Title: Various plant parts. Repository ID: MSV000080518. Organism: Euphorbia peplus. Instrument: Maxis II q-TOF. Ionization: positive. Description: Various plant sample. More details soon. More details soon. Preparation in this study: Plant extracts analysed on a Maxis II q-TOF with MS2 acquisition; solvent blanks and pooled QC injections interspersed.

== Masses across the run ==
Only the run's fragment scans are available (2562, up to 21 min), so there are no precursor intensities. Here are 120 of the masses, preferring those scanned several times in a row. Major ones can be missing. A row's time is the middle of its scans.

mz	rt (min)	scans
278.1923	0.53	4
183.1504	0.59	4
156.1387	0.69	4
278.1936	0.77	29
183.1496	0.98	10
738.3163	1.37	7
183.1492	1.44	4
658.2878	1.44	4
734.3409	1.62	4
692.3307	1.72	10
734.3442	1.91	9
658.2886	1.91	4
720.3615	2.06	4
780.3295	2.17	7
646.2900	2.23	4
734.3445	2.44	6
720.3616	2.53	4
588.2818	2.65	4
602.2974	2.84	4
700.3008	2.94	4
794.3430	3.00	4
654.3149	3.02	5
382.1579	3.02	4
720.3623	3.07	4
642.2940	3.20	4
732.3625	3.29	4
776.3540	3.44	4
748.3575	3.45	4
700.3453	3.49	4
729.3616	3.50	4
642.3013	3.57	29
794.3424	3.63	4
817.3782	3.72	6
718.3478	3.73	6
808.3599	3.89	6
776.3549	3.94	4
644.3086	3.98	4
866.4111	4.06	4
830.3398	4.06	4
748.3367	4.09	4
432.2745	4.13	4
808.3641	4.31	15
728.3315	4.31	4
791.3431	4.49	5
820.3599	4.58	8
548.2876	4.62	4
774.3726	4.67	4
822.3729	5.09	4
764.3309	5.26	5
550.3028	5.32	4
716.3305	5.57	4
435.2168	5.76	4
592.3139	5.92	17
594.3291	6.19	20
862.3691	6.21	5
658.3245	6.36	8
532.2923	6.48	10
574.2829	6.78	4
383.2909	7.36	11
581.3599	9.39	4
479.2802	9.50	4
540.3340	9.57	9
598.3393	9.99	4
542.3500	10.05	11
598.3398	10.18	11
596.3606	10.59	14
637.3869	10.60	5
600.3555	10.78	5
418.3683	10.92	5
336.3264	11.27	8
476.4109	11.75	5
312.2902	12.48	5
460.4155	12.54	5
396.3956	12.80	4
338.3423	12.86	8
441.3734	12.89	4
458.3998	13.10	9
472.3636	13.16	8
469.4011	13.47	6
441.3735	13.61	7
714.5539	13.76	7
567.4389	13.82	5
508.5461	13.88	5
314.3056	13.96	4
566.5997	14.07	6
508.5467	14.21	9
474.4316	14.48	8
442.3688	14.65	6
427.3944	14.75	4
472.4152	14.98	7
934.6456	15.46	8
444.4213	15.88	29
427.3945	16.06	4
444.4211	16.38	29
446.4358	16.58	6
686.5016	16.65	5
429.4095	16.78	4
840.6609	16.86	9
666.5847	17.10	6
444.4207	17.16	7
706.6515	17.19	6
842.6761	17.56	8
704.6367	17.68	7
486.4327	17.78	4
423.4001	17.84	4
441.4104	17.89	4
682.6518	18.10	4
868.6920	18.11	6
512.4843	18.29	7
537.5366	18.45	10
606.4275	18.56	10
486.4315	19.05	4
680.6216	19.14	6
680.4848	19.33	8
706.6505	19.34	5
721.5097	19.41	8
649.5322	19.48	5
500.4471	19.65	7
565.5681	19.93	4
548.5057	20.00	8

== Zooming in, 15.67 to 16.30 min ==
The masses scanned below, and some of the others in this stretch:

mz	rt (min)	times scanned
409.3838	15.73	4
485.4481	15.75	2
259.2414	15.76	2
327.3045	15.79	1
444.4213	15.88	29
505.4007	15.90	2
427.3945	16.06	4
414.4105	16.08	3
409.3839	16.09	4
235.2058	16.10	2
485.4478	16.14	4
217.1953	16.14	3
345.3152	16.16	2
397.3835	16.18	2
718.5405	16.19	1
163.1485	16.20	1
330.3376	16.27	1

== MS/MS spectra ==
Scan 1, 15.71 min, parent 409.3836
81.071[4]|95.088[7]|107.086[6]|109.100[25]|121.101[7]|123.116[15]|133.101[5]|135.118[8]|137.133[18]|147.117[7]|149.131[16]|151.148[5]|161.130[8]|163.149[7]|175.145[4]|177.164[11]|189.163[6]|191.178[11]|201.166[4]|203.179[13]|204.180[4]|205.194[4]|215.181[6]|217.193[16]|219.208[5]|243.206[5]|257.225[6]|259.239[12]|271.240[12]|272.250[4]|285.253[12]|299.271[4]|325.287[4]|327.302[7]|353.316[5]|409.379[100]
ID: The ion is C30H49+.
Peak formulas, by exact mass: 81.071 C6H9+; 107.086 C8H11+; 109.100 C8H13+; 121.101 C9H13+; 123.116 C9H15+; 133.101 C10H13+; 135.118 C10H15+; 137.133 C10H17+; 147.117 C11H15+; 149.131 C11H17+; 151.148 C11H19+; 163.149 C12H19+; 177.164 C13H21+; 189.163 C14H21+; 191.178 C14H23+; 203.179 C15H23+; 205.194 C15H25+; 215.181 C16H23+; 217.193 C16H25+; 219.208 C16H27+; 257.225 C19H29+; 259.239 C19H31+; 271.240 C20H31+; 299.271 C22H35+; 325.287 C24H37+ loss of C6H12; 327.302 C24H39+ loss of C6H10; 353.316 C26H41+ loss of C4H8; 409.379 C30H49+ precursor

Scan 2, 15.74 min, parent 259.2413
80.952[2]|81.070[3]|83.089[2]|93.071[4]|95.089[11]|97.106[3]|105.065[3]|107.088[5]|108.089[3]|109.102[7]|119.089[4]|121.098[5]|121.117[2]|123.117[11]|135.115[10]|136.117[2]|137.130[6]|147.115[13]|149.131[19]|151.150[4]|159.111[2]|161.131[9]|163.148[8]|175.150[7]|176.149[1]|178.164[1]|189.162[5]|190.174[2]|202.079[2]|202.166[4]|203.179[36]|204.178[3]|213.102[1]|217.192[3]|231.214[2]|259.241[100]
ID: The ion is C19H31+. This scan alone may not settle the call.
Peak formulas, by exact mass: 81.070 C6H9+; 93.071 C7H9+; 109.102 C8H13+; 123.117 C9H15+; 135.115 C10H15+; 137.130 C10H17+; 147.115 C11H15+; 149.131 C11H17+; 161.131 C12H17+ loss of C7H14; 163.148 C12H19+ loss of C7H12; 189.162 C14H21+ loss of C5H10; 203.179 C15H23+ loss of C4H8; 259.241 C19H31+ precursor

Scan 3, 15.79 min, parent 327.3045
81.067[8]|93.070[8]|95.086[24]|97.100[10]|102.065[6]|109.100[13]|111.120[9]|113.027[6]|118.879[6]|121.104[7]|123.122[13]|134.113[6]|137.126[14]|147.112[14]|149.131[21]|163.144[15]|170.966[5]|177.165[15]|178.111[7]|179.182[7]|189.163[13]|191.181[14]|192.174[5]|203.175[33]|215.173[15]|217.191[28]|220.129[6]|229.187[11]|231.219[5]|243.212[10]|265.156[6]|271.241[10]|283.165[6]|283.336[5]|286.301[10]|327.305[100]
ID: Best ion formula, uncertain: C24H39+.

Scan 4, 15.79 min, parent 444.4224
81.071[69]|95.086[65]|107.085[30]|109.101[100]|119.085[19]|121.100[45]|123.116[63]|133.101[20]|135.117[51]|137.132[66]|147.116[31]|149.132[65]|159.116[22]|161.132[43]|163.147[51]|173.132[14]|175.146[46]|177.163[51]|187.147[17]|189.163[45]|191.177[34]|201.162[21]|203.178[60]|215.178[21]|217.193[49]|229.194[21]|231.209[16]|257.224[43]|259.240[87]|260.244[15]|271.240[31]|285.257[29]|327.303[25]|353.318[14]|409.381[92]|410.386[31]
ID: C30H54NO+; most likely C30H50O as [M+NH4]+. No structure assigned. This scan alone may not settle the call.
Ranked candidates: 2,3-Oxidosqualene, CC(C)=CCCC(C)=CCCC(C)=CCCC=C(C)CCC=C(C)CCC1OC1(C)C as [M+NH4]+, p=0.16; C=CC(C)(O)CCC=C(C)CCC=C(C)CCC=C(C)CCC=C(C)CCC=C(C)C as [M+NH4]+, p=0.03; 12-hydroxysqualene, CC(C)=CCCC(C)=CCCC(C)=CCC(O)C=C(C)CCC=C(C)CCC=C(C)C as [M+NH4]+, p=0.03; CC(C)=CCCC(C)(O)C1CCC2(C)C1CCC1C3(C)CCC(N)C(C)(C)C3CCC12C as [M+H]+, p=0.03; other, p=0.75
Peak formulas, by exact mass: 81.071 C6H9+; 95.086 C7H11+; 107.085 C8H11+; 109.101 C8H13+; 119.085 C9H11+; 121.100 C9H13+; 123.116 C9H15+; 133.101 C10H13+; 135.117 C10H15+; 137.132 C10H17+; 147.116 C11H15+; 149.132 C11H17+; 159.116 C12H15+; 161.132 C12H17+; 163.147 C12H19+; 173.132 C13H17+; 175.146 C13H19+; 177.163 C13H21+; 187.147 C14H19+; 189.163 C14H21+; 191.177 C14H23+; 201.162 C15H21+; 203.178 C15H23+; 215.178 C16H23+; 217.193 C16H25+; 229.194 C17H25+; 231.209 C17H27+; 257.224 C19H29+; 259.240 C19H31+; 271.240 C20H31+; 285.257 C21H33+; 327.303 C24H39+; 409.381 C30H49+ loss of H2O + NH3

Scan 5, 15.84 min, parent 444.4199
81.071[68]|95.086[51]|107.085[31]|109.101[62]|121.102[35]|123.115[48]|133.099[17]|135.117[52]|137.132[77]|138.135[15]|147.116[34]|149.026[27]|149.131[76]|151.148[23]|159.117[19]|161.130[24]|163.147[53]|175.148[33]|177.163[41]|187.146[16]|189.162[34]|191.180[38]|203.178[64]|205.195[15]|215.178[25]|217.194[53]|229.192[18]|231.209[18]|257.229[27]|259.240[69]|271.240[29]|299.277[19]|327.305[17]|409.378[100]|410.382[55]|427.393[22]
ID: C30H54NO+; most likely C30H50O as [M+NH4]+. No structure assigned.
Ranked candidates: 2,3-Oxidosqualene, CC(C)=CCCC(C)=CCCC(C)=CCCC=C(C)CCC=C(C)CCC1OC1(C)C as [M+NH4]+, p=0.18; C=CC(C)(O)CCC=C(C)CCC=C(C)CCC=C(C)CCC=C(C)CCC=C(C)C as [M+NH4]+, p=0.04; 12-hydroxysqualene, CC(C)=CCCC(C)=CCCC(C)=CCC(O)C=C(C)CCC=C(C)CCC=C(C)C as [M+NH4]+, p=0.03; CC(C)=CCCC(C)(O)C1CCC2(C)C1CCC1C3(C)CCC(N)C(C)(C)C3CCC12C as [M+H]+, p=0.03; other, p=0.72
Peak formulas, by exact mass: 81.071 C6H9+; 95.086 C7H11+; 107.085 C8H11+; 109.101 C8H13+; 121.102 C9H13+; 123.115 C9H15+; 133.099 C10H13+; 135.117 C10H15+; 137.132 C10H17+; 147.116 C11H15+; 149.131 C11H17+; 151.148 C11H19+; 159.117 C12H15+; 161.130 C12H17+; 163.147 C12H19+; 175.148 C13H19+; 177.163 C13H21+; 187.146 C14H19+; 189.162 C14H21+; 191.180 C14H23+; 203.178 C15H23+; 205.195 C15H25+; 215.178 C16H23+; 217.194 C16H25+; 229.192 C17H25+; 231.209 C17H27+; 257.229 C19H29+; 259.240 C19H31+; 271.240 C20H31+; 327.305 C24H39+; 409.378 C30H49+ loss of H2O + NH3; 427.393 C30H51O+ loss of NH3

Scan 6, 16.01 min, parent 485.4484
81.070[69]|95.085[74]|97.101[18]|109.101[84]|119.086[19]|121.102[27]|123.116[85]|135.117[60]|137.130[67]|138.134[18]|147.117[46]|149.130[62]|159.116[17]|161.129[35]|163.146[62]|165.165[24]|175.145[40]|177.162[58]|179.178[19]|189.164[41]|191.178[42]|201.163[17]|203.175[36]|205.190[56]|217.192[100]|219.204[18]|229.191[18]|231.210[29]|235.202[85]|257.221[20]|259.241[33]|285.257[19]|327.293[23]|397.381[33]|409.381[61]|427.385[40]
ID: Best ion formula, uncertain: C32H57N2O+. Another ion of the same compound would help confirm this.
Peak formulas, by exact mass: 81.070 C6H9+; 95.085 C7H11+; 97.101 C7H13+; 109.101 C8H13+; 119.086 C9H11+; 121.102 C9H13+; 123.116 C9H15+; 135.117 C10H15+; 147.117 C11H15+; 159.116 C12H15+; 163.146 C12H19+; 165.165 C12H21+; 177.162 C13H21+; 179.178 C13H23+; 189.164 C14H21+; 191.178 C14H23+; 201.163 C15H21+; 231.210 C17H27+; 235.202 C16H27O+; 259.241 C19H31+; 285.257 C21H33+; 397.381 C29H49+ loss of C3H8N2O; 409.381 C30H49+ loss of C2H8N2O

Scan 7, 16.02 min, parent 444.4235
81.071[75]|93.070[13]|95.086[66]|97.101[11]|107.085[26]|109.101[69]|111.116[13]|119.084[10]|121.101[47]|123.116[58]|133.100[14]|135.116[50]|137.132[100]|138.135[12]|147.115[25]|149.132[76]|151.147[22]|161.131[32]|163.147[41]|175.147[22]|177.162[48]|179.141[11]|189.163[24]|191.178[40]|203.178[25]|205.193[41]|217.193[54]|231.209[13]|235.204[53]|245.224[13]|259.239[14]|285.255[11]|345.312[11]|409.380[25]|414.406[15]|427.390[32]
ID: C30H54NO+; most likely C30H50O as [M+NH4]+. No structure assigned.
Ranked candidates: 2,3-Oxidosqualene, CC(C)=CCCC(C)=CCCC(C)=CCCC=C(C)CCC=C(C)CCC1OC1(C)C as [M+NH4]+, p=0.18; C=CC(C)(O)CCC=C(C)CCC=C(C)CCC=C(C)CCC=C(C)CCC=C(C)C as [M+NH4]+, p=0.04; 12-hydroxysqualene, CC(C)=CCCC(C)=CCCC(C)=CCC(O)C=C(C)CCC=C(C)CCC=C(C)C as [M+NH4]+, p=0.03; CC(C)=CCCC(C)(O)C1CCC2(C)C1CCC1C3(C)CCC(N)C(C)(C)C3CCC12C as [M+H]+, p=0.03; other, p=0.72
Peak formulas, by exact mass: 81.071 C6H9+; 93.070 C7H9+; 95.086 C7H11+; 97.101 C7H13+; 107.085 C8H11+; 109.101 C8H13+; 111.116 C8H15+; 119.084 C9H11+; 121.101 C9H13+; 123.116 C9H15+; 133.100 C10H13+; 135.116 C10H15+; 137.132 C10H17+; 147.115 C11H15+; 149.132 C11H17+; 151.147 C11H19+; 161.131 C12H17+; 163.147 C12H19+; 175.147 C13H19+; 177.162 C13H21+; 179.141 C12H19O+; 189.163 C14H21+; 191.178 C14H23+; 203.178 C15H23+; 205.193 C15H25+; 217.193 C16H25+; 231.209 C17H27+; 235.204 C16H27O+; 245.224 C18H29+; 259.239 C19H31+; 285.255 C21H33+; 345.312 C24H41O+ loss of C6H13N; 409.380 C30H49+ loss of H2O + NH3; 414.406 C29H52N+ loss of CH2O; 427.390 C30H51O+ loss of NH3

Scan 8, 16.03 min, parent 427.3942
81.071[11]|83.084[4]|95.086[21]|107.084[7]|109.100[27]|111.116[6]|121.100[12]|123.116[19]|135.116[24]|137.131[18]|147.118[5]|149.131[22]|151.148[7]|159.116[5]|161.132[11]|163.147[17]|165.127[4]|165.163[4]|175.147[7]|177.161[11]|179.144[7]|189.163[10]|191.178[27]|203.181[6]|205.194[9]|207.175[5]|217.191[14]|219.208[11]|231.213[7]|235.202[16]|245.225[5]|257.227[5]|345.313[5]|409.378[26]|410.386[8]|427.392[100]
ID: The ion is C30H51O+. Class: Prenol lipids.
Peak formulas, by exact mass: 81.071 C6H9+; 83.084 C6H11+; 95.086 C7H11+; 107.084 C8H11+; 109.100 C8H13+; 111.116 C8H15+; 121.100 C9H13+; 123.116 C9H15+; 135.116 C10H15+; 137.131 C10H17+; 147.118 C11H15+; 149.131 C11H17+; 151.148 C11H19+; 159.116 C12H15+; 161.132 C12H17+; 163.147 C12H19+; 165.127 C11H17O+; 165.163 C12H21+; 175.147 C13H19+; 177.161 C13H21+; 179.144 C12H19O+; 189.163 C14H21+; 191.178 C14H23+; 203.181 C15H23+; 205.194 C15H25+; 207.175 C14H23O+; 219.208 C16H27+; 245.225 C18H29+; 257.227 C19H29+; 345.313 C24H41O+ loss of C6H10; 409.378 C30H49+ loss of H2O; 427.392 C30H51O+ precursor

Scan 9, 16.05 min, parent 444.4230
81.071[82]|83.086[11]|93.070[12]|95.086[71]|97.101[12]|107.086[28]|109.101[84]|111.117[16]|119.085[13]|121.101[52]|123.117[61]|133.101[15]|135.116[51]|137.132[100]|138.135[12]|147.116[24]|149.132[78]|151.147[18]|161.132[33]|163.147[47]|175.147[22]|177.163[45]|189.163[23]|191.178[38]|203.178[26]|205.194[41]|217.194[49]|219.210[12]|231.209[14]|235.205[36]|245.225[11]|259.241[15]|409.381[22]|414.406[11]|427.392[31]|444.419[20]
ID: The ion is C30H54NO+. Class: Prenol lipids.
Ranked candidates: 2,3-Oxidosqualene, CC(C)=CCCC(C)=CCCC(C)=CCCC=C(C)CCC=C(C)CCC1OC1(C)C as [M+NH4]+, p=0.26; CC(C)=CCCC(C)(O)C1CCC2(C)C1CCC1C3(C)CCC(N)C(C)(C)C3CCC12C as [M+H]+, p=0.04; other, p=0.70
Peak formulas, by exact mass: 81.071 C6H9+; 83.086 C6H11+; 93.070 C7H9+; 95.086 C7H11+; 97.101 C7H13+; 107.086 C8H11+; 109.101 C8H13+; 111.117 C8H15+; 119.085 C9H11+; 121.101 C9H13+; 123.117 C9H15+; 133.101 C10H13+; 135.116 C10H15+; 137.132 C10H17+; 147.116 C11H15+; 149.132 C11H17+; 151.147 C11H19+; 161.132 C12H17+; 163.147 C12H19+; 175.147 C13H19+; 177.163 C13H21+; 189.163 C14H21+; 191.178 C14H23+; 203.178 C15H23+; 205.194 C15H25+; 217.194 C16H25+; 219.210 C16H27+; 231.209 C17H27+; 235.205 C16H27O+; 245.225 C18H29+; 259.241 C19H31+; 409.381 C30H49+ loss of H2O + NH3; 414.406 C29H52N+ loss of CH2O; 427.392 C30H51O+ loss of NH3; 444.419 C30H54NO+ precursor

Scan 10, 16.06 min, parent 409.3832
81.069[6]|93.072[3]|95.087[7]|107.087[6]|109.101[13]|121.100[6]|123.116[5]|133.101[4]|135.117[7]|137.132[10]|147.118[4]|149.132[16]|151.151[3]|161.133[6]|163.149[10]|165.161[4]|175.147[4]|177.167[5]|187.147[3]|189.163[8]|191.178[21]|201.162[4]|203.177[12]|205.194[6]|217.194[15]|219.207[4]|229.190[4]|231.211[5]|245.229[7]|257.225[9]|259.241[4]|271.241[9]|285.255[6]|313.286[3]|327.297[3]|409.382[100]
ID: The ion is C30H49+.
Peak formulas, by exact mass: 81.069 C6H9+; 95.087 C7H11+; 109.101 C8H13+; 121.100 C9H13+; 123.116 C9H15+; 133.101 C10H13+; 135.117 C10H15+; 137.132 C10H17+; 149.132 C11H17+; 161.133 C12H17+; 163.149 C12H19+; 175.147 C13H19+; 187.147 C14H19+; 189.163 C14H21+; 191.178 C14H23+; 201.162 C15H21+; 203.177 C15H23+; 205.194 C15H25+; 217.194 C16H25+; 231.211 C17H27+; 257.225 C19H29+; 259.241 C19H31+; 271.241 C20H31+; 285.255 C21H33+; 313.286 C23H37+ loss of C7H12; 409.382 C30H49+ precursor

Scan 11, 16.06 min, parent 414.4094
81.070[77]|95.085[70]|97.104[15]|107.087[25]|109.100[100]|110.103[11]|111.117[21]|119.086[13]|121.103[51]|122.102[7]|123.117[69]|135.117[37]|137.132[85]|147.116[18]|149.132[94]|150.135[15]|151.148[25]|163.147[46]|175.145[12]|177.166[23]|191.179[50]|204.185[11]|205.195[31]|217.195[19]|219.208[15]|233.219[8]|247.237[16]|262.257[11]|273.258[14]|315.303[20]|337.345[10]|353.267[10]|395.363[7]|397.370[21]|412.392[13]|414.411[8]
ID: The ion is C29H52N+.
Peak formulas, by exact mass: 81.070 C6H9+; 95.085 C7H11+; 109.100 C8H13+; 111.117 C8H15+; 119.086 C9H11+; 121.103 C9H13+; 123.117 C9H15+; 135.117 C10H15+; 137.132 C10H17+; 147.116 C11H15+; 149.132 C11H17+; 151.148 C11H19+; 163.147 C12H19+; 191.179 C14H23+; 205.195 C15H25+; 217.195 C16H25+; 219.208 C16H27+; 273.258 C20H33+; 315.303 C23H39+ loss of C6H13N; 414.411 C29H52N+ precursor

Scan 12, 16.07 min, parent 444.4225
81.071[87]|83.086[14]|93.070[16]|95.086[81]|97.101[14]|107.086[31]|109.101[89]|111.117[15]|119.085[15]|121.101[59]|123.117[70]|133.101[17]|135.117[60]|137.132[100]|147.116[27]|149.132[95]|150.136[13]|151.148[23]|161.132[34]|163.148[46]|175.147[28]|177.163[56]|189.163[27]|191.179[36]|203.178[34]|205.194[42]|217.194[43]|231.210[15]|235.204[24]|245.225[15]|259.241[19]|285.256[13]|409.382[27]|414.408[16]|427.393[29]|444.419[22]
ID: C30H54NO+; most likely C30H50O as [M+NH4]+. No structure assigned.
Ranked candidates: 2,3-Oxidosqualene, CC(C)=CCCC(C)=CCCC(C)=CCCC=C(C)CCC=C(C)CCC1OC1(C)C as [M+NH4]+, p=0.18; C=CC(C)(O)CCC=C(C)CCC=C(C)CCC=C(C)CCC=C(C)CCC=C(C)C as [M+NH4]+, p=0.04; 12-hydroxysqualene, CC(C)=CCCC(C)=CCCC(C)=CCC(O)C=C(C)CCC=C(C)CCC=C(C)C as [M+NH4]+, p=0.03; CC(C)=CCCC(C)(O)C1CCC2(C)C1CCC1C3(C)CCC(N)C(C)(C)C3CCC12C as [M+H]+, p=0.03; other, p=0.72
Peak formulas, by exact mass: 81.071 C6H9+; 83.086 C6H11+; 93.070 C7H9+; 95.086 C7H11+; 97.101 C7H13+; 107.086 C8H11+; 109.101 C8H13+; 111.117 C8H15+; 119.085 C9H11+; 121.101 C9H13+; 123.117 C9H15+; 133.101 C10H13+; 135.117 C10H15+; 137.132 C10H17+; 147.116 C11H15+; 149.132 C11H17+; 151.148 C11H19+; 161.132 C12H17+; 163.148 C12H19+; 175.147 C13H19+; 177.163 C13H21+; 189.163 C14H21+; 191.179 C14H23+; 203.178 C15H23+; 205.194 C15H25+; 217.194 C16H25+; 231.210 C17H27+; 235.204 C16H27O+; 245.225 C18H29+; 259.241 C19H31+; 285.256 C21H33+; 409.382 C30H49+ loss of H2O + NH3; 414.408 C29H52N+ loss of CH2O; 427.393 C30H51O+ loss of NH3; 444.419 C30H54NO+ precursor

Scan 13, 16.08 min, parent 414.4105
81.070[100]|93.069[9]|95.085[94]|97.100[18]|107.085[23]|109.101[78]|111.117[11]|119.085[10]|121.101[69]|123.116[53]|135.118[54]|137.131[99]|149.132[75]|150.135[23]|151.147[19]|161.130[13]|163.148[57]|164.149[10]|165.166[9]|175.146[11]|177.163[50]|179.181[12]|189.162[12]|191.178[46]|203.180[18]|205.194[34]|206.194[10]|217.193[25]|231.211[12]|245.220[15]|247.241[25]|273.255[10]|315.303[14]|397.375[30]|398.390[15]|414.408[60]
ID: The ion is C29H52N+.
Peak formulas, by exact mass: 81.070 C6H9+; 93.069 C7H9+; 95.085 C7H11+; 97.100 C7H13+; 107.085 C8H11+; 109.101 C8H13+; 111.117 C8H15+; 119.085 C9H11+; 121.101 C9H13+; 123.116 C9H15+; 135.118 C10H15+; 137.131 C10H17+; 149.132 C11H17+; 151.147 C11H19+; 161.130 C12H17+; 163.148 C12H19+; 175.146 C13H19+; 177.163 C13H21+; 179.181 C13H23+; 189.162 C14H21+; 191.178 C14H23+; 203.180 C15H23+; 205.194 C15H25+; 217.193 C16H25+; 231.211 C17H27+; 247.241 C18H31+; 273.255 C20H33+; 315.303 C23H39+ loss of C6H13N; 414.408 C29H52N+ precursor

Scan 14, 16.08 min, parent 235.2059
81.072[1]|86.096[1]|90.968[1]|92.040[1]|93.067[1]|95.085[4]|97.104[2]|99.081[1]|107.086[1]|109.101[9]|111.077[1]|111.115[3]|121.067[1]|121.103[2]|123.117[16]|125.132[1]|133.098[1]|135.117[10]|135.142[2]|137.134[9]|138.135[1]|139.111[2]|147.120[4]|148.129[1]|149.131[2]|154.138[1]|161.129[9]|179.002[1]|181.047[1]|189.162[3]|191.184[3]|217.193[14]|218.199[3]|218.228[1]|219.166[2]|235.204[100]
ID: The ion is C16H27O+.
Peak formulas, by exact mass: 95.085 C7H11+; 99.081 C6H11O+; 107.086 C8H11+; 109.101 C8H13+; 111.115 C8H15+; 123.117 C9H15+; 125.132 C9H17+; 135.117 C10H15+; 137.134 C10H17+ loss of C6H10O; 139.111 C9H15O+ loss of C7H12; 149.131 C11H17+ loss of C5H10O; 189.162 C14H21+ loss of C2H6O; 217.193 C16H25+ loss of H2O; 235.204 C16H27O+ precursor

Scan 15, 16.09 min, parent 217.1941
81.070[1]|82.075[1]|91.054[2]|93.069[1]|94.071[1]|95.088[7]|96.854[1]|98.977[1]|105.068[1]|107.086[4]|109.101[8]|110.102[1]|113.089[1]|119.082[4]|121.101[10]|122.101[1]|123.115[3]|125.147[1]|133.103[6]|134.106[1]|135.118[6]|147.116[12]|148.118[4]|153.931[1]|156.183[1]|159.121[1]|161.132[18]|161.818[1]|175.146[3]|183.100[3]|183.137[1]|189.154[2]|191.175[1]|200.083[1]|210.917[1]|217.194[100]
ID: The ion is C16H25+.
Peak formulas, by exact mass: 81.070 C6H9+; 91.054 C7H7+; 93.069 C7H9+; 105.068 C8H9+; 107.086 C8H11+; 109.101 C8H13+; 121.101 C9H13+ loss of C7H12; 123.115 C9H15+ loss of C7H10; 135.118 C10H15+ loss of C6H10; 147.116 C11H15+ loss of C5H10; 161.132 C12H17+ loss of C4H8; 175.146 C13H19+ loss of C3H6; 217.194 C16H25+ precursor

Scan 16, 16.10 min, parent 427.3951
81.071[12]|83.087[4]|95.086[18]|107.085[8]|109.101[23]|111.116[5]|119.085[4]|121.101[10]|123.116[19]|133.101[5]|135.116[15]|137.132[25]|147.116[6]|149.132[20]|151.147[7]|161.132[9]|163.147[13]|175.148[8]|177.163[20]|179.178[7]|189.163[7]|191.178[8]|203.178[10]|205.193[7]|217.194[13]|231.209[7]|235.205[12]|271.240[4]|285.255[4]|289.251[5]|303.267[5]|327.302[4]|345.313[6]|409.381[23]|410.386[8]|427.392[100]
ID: The ion is C30H51O+. Class: Prenol lipids.
Peak formulas, by exact mass: 81.071 C6H9+; 83.087 C6H11+; 95.086 C7H11+; 107.085 C8H11+; 109.101 C8H13+; 111.116 C8H15+; 119.085 C9H11+; 121.101 C9H13+; 123.116 C9H15+; 133.101 C10H13+; 135.116 C10H15+; 137.132 C10H17+; 147.116 C11H15+; 149.132 C11H17+; 151.147 C11H19+; 161.132 C12H17+; 163.147 C12H19+; 175.148 C13H19+; 177.163 C13H21+; 179.178 C13H23+; 189.163 C14H21+; 191.178 C14H23+; 203.178 C15H23+; 205.193 C15H25+; 217.194 C16H25+; 231.209 C17H27+; 235.205 C16H27O+; 271.240 C20H31+; 285.255 C21H33+; 289.251 C20H33O+; 303.267 C21H35O+; 327.302 C24H39+; 345.313 C24H41O+ loss of C6H10; 409.381 C30H49+ loss of H2O; 427.392 C30H51O+ precursor

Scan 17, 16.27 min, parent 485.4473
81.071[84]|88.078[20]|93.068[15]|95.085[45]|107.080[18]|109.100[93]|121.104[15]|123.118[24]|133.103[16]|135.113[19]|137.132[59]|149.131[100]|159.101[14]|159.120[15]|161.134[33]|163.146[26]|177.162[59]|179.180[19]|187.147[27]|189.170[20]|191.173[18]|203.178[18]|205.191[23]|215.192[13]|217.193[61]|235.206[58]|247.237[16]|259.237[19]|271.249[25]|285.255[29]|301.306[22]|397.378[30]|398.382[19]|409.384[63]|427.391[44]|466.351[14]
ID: Best ion formula, uncertain: C32H57N2O+. Another ion of the same compound would help confirm this.
Peak formulas, by exact mass: 81.071 C6H9+; 93.068 C7H9+; 95.085 C7H11+; 109.100 C8H13+; 123.118 C9H15+; 137.132 C10H17+; 149.131 C11H17+; 161.134 C12H17+; 163.146 C12H19+; 177.162 C13H21+; 179.180 C13H23+; 187.147 C14H19+; 203.178 C15H23+; 217.193 C16H25+; 235.206 C16H27O+; 285.255 C21H33+; 397.378 C29H49+ loss of C3H8N2O; 409.384 C30H49+ loss of C2H8N2O; 427.391 C30H51O+ loss of C2H6N2

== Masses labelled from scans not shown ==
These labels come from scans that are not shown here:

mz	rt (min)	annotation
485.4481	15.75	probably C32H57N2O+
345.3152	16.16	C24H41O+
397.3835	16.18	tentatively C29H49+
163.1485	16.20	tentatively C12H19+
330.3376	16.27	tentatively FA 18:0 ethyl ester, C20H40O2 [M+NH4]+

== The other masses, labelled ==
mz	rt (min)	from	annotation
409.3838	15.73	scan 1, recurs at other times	C30H49+ (perhaps background, or a peak's tail)
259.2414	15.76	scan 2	probably C19H31+
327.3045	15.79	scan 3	tentatively C24H39+
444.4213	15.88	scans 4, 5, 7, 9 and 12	probably C30H50O [M+NH4]+
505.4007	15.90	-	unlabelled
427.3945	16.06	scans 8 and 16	C30H51O+
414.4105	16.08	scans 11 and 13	C29H52N+
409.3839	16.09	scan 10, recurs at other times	C30H49+ (perhaps background, or a peak's tail)
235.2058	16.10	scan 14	C16H27O+
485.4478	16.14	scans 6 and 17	tentatively C32H57N2O+
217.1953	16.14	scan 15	C16H25+
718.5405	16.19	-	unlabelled